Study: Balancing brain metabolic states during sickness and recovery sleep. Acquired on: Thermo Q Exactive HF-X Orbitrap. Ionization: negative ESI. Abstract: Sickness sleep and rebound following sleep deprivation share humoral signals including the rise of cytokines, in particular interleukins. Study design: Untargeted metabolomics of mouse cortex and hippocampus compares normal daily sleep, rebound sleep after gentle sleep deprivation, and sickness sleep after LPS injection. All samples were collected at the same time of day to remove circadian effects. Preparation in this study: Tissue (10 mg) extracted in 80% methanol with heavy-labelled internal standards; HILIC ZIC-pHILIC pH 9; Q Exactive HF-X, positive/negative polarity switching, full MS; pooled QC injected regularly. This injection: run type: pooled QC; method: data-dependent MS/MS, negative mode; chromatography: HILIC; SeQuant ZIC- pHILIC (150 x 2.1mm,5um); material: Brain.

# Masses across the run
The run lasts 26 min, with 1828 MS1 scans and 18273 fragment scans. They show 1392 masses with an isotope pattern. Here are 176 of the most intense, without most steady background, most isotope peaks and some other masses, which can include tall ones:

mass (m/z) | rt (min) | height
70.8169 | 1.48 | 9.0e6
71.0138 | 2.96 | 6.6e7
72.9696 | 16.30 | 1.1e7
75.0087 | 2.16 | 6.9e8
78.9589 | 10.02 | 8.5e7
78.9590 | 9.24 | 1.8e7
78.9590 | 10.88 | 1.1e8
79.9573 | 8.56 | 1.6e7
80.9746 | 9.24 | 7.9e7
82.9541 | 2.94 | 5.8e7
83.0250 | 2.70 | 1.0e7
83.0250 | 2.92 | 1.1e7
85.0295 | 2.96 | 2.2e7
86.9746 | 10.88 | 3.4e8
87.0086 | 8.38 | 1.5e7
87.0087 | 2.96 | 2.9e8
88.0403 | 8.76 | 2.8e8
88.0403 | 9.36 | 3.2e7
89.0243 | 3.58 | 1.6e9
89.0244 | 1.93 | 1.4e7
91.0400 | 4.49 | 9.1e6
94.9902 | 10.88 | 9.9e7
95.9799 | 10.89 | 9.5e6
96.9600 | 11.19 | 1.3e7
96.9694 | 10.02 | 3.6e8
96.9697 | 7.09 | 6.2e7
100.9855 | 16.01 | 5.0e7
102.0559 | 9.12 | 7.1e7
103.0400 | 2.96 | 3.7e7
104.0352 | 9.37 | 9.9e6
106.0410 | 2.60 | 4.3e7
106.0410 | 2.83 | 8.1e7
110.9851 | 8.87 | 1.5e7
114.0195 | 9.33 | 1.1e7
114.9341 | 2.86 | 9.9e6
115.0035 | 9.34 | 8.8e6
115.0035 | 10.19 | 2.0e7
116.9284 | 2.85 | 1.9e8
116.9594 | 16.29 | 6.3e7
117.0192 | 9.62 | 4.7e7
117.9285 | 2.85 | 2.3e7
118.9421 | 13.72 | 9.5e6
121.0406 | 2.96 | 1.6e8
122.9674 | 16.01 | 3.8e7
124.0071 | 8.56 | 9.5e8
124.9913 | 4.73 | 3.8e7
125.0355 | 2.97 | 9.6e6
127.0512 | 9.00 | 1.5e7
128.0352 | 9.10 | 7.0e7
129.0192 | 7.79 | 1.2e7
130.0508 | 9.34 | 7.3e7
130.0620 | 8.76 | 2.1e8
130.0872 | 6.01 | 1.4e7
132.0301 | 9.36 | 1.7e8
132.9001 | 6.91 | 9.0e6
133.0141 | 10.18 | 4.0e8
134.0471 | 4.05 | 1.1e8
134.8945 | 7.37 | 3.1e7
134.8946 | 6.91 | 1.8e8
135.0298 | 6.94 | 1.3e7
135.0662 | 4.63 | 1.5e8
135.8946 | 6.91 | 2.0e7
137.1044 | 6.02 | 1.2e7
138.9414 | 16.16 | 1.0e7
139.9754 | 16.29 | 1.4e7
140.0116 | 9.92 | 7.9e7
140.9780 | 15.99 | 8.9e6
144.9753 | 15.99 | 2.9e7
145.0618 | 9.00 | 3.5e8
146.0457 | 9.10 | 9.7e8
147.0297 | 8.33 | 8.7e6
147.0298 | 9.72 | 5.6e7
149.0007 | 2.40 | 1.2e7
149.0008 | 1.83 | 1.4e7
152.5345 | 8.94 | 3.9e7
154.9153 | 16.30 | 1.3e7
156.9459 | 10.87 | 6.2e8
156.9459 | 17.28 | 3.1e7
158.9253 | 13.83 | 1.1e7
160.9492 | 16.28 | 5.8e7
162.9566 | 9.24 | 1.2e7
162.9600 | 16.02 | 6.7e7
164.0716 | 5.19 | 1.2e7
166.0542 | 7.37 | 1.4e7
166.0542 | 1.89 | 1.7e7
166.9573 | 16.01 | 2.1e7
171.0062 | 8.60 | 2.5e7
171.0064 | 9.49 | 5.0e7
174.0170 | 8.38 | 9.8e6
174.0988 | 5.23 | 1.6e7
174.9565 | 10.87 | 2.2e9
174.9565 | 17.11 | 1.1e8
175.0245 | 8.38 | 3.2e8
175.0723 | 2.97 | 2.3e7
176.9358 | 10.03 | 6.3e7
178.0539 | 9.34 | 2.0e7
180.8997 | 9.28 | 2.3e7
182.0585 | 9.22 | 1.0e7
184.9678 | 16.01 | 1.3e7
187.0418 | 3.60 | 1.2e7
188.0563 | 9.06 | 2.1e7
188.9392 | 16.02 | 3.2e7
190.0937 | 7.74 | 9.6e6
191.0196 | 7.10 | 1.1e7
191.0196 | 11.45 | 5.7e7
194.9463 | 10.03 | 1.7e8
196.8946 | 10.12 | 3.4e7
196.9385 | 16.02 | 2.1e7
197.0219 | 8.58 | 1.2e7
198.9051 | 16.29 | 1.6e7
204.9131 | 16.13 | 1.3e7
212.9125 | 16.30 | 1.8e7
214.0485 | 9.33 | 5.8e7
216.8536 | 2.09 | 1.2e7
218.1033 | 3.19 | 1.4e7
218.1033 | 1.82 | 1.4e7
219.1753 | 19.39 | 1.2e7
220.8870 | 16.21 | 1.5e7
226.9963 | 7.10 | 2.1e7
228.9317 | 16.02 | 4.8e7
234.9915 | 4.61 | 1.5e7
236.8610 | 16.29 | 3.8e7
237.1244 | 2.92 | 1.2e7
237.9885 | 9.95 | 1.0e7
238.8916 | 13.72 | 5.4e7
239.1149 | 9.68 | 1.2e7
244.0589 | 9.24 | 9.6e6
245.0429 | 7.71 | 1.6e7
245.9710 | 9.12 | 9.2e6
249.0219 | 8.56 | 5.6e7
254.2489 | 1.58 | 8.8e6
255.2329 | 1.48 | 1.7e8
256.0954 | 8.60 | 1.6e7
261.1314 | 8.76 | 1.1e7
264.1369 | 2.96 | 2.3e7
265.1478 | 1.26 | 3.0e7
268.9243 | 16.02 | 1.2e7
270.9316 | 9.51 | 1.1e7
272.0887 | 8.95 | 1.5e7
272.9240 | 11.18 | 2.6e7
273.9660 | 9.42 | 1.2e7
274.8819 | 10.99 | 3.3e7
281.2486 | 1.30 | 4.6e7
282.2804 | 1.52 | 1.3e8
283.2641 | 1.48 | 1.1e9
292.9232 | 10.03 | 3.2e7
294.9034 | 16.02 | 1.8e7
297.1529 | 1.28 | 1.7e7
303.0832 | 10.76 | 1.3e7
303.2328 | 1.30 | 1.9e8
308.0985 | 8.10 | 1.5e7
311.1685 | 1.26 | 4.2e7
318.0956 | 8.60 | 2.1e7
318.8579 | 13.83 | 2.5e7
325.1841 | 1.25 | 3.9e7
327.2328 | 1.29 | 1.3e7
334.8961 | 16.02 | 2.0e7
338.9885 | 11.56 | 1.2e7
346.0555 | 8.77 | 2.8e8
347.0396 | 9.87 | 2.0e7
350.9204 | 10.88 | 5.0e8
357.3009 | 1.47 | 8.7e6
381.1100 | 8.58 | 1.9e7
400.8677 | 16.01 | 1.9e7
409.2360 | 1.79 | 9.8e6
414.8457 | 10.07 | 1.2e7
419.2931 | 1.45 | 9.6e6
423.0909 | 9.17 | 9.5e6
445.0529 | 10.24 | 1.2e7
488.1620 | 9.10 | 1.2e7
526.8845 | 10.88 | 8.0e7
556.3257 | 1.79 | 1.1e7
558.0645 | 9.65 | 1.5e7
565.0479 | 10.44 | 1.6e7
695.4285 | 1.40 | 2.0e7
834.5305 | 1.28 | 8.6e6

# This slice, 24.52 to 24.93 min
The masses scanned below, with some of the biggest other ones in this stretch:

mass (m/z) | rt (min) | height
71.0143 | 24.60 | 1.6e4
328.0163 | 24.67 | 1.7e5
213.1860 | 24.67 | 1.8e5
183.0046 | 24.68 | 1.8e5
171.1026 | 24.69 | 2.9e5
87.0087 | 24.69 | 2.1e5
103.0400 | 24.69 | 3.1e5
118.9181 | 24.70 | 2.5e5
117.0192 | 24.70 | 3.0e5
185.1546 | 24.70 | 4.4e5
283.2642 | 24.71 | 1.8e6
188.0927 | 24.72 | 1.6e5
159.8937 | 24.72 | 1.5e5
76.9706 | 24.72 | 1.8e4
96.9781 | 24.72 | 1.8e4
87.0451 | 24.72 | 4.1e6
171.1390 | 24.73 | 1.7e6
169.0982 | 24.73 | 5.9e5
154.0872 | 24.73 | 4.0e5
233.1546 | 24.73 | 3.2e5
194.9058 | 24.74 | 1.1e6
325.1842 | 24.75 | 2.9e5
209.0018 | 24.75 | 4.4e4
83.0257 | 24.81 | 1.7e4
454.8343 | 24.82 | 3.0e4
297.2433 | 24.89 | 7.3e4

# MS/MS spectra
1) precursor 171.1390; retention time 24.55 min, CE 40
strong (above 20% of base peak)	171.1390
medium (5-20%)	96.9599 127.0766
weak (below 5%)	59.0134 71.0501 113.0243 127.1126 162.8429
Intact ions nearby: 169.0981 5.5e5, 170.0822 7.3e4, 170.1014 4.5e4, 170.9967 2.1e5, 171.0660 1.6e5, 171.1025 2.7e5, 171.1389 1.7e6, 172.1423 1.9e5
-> Ion C10H19O2-, likely [M-H]- of C10H20O2; structure open.

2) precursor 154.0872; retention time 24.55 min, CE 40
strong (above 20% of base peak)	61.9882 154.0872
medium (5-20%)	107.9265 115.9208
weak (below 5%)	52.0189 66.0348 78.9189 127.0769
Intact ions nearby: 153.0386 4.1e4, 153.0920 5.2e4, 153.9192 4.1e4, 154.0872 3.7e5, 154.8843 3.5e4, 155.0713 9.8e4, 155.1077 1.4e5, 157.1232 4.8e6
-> Tentative composition C8H12NO2-.

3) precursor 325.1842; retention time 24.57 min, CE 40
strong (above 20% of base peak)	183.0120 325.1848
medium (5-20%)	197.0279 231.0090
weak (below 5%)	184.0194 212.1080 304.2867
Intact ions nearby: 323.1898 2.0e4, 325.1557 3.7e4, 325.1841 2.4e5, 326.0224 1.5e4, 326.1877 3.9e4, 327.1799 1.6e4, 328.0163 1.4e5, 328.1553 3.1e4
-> [M-H]- of C18H30O3S; a weak lead is 4-dodecan-6-ylbenzenesulfonic acid, CCCCCCC(CCCCC)c1ccc(S(=O)(=O)O)cc1 or something close to it.
Assigned peaks:
m/z 183.0120 C8H7O3S-
m/z 184.0194 C8H8O3S-•
m/z 197.0279 C9H9O3S-
m/z 325.1848 C18H29O3S- precursor

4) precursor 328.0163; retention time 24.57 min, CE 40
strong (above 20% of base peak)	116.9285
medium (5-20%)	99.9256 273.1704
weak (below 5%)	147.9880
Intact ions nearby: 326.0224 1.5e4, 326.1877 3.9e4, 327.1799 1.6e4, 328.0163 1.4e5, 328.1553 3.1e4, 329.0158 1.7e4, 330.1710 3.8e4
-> Likely inorganic or metal-containing ion.

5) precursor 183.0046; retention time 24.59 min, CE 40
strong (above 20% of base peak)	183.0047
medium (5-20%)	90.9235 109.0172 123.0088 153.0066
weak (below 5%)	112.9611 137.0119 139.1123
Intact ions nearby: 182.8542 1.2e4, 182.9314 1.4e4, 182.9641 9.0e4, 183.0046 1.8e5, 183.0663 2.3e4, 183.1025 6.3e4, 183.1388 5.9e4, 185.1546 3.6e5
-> Ion C6H3N2O5-, likely [M-H]- of C6H4N2O5; structure open. The spectrum may be mixed.

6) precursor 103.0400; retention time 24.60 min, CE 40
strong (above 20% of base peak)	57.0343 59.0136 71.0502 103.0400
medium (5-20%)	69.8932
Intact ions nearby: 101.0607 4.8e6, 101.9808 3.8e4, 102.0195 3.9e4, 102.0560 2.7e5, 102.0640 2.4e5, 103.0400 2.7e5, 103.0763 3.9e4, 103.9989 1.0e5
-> Composition C4H7O3-; not identified further.
Assigned peaks:
m/z 57.0343 C3H5O-
m/z 59.0136 C2H3O2-
m/z 103.0400 C4H7O3- precursor

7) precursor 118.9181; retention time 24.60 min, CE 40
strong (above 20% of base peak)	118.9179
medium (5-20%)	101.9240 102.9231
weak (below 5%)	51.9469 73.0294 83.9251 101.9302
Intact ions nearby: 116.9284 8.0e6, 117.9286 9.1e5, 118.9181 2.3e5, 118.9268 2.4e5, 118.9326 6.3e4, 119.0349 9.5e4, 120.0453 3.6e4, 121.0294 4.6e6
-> Likely inorganic or metal-containing ion. The spectrum may be mixed.

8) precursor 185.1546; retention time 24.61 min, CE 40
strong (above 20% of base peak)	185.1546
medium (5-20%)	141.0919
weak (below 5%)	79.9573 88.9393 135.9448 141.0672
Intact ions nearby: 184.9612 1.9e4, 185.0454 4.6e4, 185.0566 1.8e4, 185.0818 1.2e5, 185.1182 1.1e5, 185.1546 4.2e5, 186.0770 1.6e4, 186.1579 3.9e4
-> Ion C11H21O2-, likely [M-H]- of C11H22O2; structure open.

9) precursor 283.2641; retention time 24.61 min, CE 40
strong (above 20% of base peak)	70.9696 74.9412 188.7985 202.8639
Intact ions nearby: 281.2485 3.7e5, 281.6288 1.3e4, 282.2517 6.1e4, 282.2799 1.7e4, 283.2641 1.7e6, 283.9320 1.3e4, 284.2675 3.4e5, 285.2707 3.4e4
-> Composition C18H35O2-; not identified further. Some main peaks are unassigned, so the spectrum may be mixed.

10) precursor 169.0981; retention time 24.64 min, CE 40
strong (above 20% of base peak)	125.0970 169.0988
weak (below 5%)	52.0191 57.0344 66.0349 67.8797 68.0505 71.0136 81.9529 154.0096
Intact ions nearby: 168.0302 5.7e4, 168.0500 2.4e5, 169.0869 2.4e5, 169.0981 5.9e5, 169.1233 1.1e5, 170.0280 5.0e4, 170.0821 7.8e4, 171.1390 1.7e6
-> Composition C8H13N2O2-; not identified further.

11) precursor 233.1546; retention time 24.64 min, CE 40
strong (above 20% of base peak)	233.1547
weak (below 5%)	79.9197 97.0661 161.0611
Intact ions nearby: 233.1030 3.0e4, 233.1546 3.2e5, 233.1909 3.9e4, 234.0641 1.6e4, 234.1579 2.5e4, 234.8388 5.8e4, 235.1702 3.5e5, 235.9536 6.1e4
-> Composition C15H21O2-; not identified further.
Assigned peaks:
m/z 97.0661 C6H9O-
m/z 161.0611 C10H9O2-
m/z 233.1547 C15H21O2- precursor

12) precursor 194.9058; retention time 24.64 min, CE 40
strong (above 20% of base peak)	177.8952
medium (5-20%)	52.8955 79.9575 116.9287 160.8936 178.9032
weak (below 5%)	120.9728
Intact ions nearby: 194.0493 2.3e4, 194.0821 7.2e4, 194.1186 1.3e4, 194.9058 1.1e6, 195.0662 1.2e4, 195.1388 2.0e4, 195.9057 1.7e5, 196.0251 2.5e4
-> Likely inorganic or metal-containing ion.

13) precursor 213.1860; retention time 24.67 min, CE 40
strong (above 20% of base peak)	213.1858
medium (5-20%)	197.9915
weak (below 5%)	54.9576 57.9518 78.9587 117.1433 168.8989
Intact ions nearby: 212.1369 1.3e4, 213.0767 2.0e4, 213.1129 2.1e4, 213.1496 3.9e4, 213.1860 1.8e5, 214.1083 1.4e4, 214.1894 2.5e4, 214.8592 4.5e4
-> Ion C13H25O2-, likely [M-H]- of C13H26O2; structure open.

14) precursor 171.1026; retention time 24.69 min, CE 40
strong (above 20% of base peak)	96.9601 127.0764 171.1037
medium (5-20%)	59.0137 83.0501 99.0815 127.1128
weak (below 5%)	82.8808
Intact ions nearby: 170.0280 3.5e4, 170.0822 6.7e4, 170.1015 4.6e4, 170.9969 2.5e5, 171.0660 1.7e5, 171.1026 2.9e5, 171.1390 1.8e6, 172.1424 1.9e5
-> Tentative composition C9H15O3-. The spectrum may be mixed.

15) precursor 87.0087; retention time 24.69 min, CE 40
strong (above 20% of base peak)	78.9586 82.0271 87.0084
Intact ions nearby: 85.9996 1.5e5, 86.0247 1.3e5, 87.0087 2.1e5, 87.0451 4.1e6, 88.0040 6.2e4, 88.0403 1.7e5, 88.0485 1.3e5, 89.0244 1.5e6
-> Tentative composition C3H3O3-. This ion alone may not settle the call. The spectrum may be mixed.

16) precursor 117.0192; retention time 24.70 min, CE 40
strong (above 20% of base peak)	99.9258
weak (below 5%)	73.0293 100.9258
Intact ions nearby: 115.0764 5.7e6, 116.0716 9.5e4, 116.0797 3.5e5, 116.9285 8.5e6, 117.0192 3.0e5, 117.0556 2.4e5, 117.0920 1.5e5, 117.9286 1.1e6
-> Composition C4H5O4-; not identified further. The spectrum may be mixed.

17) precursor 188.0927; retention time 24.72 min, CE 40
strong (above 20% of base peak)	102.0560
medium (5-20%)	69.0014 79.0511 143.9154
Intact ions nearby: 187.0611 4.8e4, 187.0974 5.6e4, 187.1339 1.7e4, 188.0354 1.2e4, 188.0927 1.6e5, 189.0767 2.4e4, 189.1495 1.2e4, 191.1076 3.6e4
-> Ion C8H14NO4-, likely [M-H]- of C8H15NO4; structure open.
Assigned peaks:
m/z 102.0560 C4H8NO2-

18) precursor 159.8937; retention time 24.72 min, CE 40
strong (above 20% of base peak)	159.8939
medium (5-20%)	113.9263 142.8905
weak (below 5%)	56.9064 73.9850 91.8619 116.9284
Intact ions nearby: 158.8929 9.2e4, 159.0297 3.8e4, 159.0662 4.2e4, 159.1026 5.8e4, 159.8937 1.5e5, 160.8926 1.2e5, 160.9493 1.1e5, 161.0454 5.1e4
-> Likely inorganic or metal-containing ion.

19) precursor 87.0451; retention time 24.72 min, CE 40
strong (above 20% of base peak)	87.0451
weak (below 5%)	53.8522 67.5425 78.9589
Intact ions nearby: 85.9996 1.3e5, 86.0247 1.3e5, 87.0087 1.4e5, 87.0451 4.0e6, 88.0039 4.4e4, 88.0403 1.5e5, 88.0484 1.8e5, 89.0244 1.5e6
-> Composition C4H7O2-; not identified further. This ion alone may not settle the call.

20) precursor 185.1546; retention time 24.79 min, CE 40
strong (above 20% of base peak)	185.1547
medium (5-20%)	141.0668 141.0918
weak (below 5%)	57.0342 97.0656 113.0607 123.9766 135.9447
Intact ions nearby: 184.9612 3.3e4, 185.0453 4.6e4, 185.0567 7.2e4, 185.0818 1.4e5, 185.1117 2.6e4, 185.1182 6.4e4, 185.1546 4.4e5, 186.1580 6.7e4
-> Ion C11H21O2-, likely [M-H]- of C11H22O2; structure open.
Assigned peaks:
m/z 57.0342 C3H5O-
m/z 97.0656 C6H9O-
m/z 113.0607 C6H9O2-
m/z 141.0918 C8H13O2-
m/z 185.1547 C11H21O2- precursor

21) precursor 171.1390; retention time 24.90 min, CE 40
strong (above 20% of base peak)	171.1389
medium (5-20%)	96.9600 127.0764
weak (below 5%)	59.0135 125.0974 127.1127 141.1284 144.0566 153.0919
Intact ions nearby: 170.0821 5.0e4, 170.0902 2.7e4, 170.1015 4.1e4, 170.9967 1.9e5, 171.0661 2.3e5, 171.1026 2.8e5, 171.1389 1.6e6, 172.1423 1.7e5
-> Ion C10H19O2-, likely [M-H]- of C10H20O2; structure open.

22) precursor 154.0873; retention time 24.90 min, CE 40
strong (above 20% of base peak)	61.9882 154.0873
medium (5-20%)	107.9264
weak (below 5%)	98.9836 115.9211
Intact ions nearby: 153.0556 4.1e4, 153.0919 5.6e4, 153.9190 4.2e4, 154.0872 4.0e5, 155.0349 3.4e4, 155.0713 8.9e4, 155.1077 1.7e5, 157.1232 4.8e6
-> Tentative composition C8H12NO2-. This scan alone may not settle the call.

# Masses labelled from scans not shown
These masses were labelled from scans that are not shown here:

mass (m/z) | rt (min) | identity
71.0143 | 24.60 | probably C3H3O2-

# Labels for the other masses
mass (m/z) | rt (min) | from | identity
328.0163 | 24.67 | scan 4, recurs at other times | probably an inorganic or metal-containing ion (perhaps background, or a peak's tail)
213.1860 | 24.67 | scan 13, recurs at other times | probably C13H26O2 [M-H]- (perhaps background, or a peak's tail)
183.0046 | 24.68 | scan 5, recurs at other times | probably C6H4N2O5 [M-H]- (the spectrum may be mixed) (perhaps background, or a peak's tail)
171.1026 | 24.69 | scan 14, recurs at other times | tentatively C9H15O3- (the spectrum may be mixed) (perhaps background, or a peak's tail)
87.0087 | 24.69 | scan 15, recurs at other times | tentatively C3H3O3- (the spectrum may be mixed) (perhaps background, or a peak's tail)
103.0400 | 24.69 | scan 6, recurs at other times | C4H7O3- (perhaps background, or a peak's tail)
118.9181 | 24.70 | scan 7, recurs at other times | probably an inorganic or metal-containing ion (perhaps background, or a peak's tail)
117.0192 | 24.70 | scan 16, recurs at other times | probably C4H5O4- (the spectrum may be mixed) (perhaps background, or a peak's tail)
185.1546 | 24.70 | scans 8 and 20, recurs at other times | probably C11H22O2 [M-H]- (perhaps background, or a peak's tail)
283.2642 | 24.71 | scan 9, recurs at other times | probably C18H35O2- (the spectrum may be mixed) (perhaps background, or a peak's tail)
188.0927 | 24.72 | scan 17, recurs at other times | probably C8H15NO4 [M-H]- (perhaps background, or a peak's tail)
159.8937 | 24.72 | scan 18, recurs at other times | probably an inorganic or metal-containing ion (perhaps background, or a peak's tail)
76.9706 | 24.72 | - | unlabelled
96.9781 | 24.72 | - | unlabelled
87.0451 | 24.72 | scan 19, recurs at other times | probably C4H7O2- (perhaps background, or a peak's tail)
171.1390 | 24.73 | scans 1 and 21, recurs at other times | probably C10H20O2 [M-H]- (perhaps background, or a peak's tail)
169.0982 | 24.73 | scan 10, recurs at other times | probably C8H13N2O2- (perhaps background, or a peak's tail)
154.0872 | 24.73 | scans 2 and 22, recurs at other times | tentatively C8H12NO2- (perhaps background, or a peak's tail)
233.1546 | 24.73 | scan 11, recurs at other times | C15H21O2- (perhaps background, or a peak's tail)
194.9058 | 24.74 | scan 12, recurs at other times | probably an inorganic or metal-containing ion (perhaps background, or a peak's tail)
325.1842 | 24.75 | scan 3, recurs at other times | tentatively 4-dodecan-6-ylbenzenesulfonic acid or an isomer, C18H30O3S [M-H]-, usually a lab contaminant (perhaps background, or a peak's tail)
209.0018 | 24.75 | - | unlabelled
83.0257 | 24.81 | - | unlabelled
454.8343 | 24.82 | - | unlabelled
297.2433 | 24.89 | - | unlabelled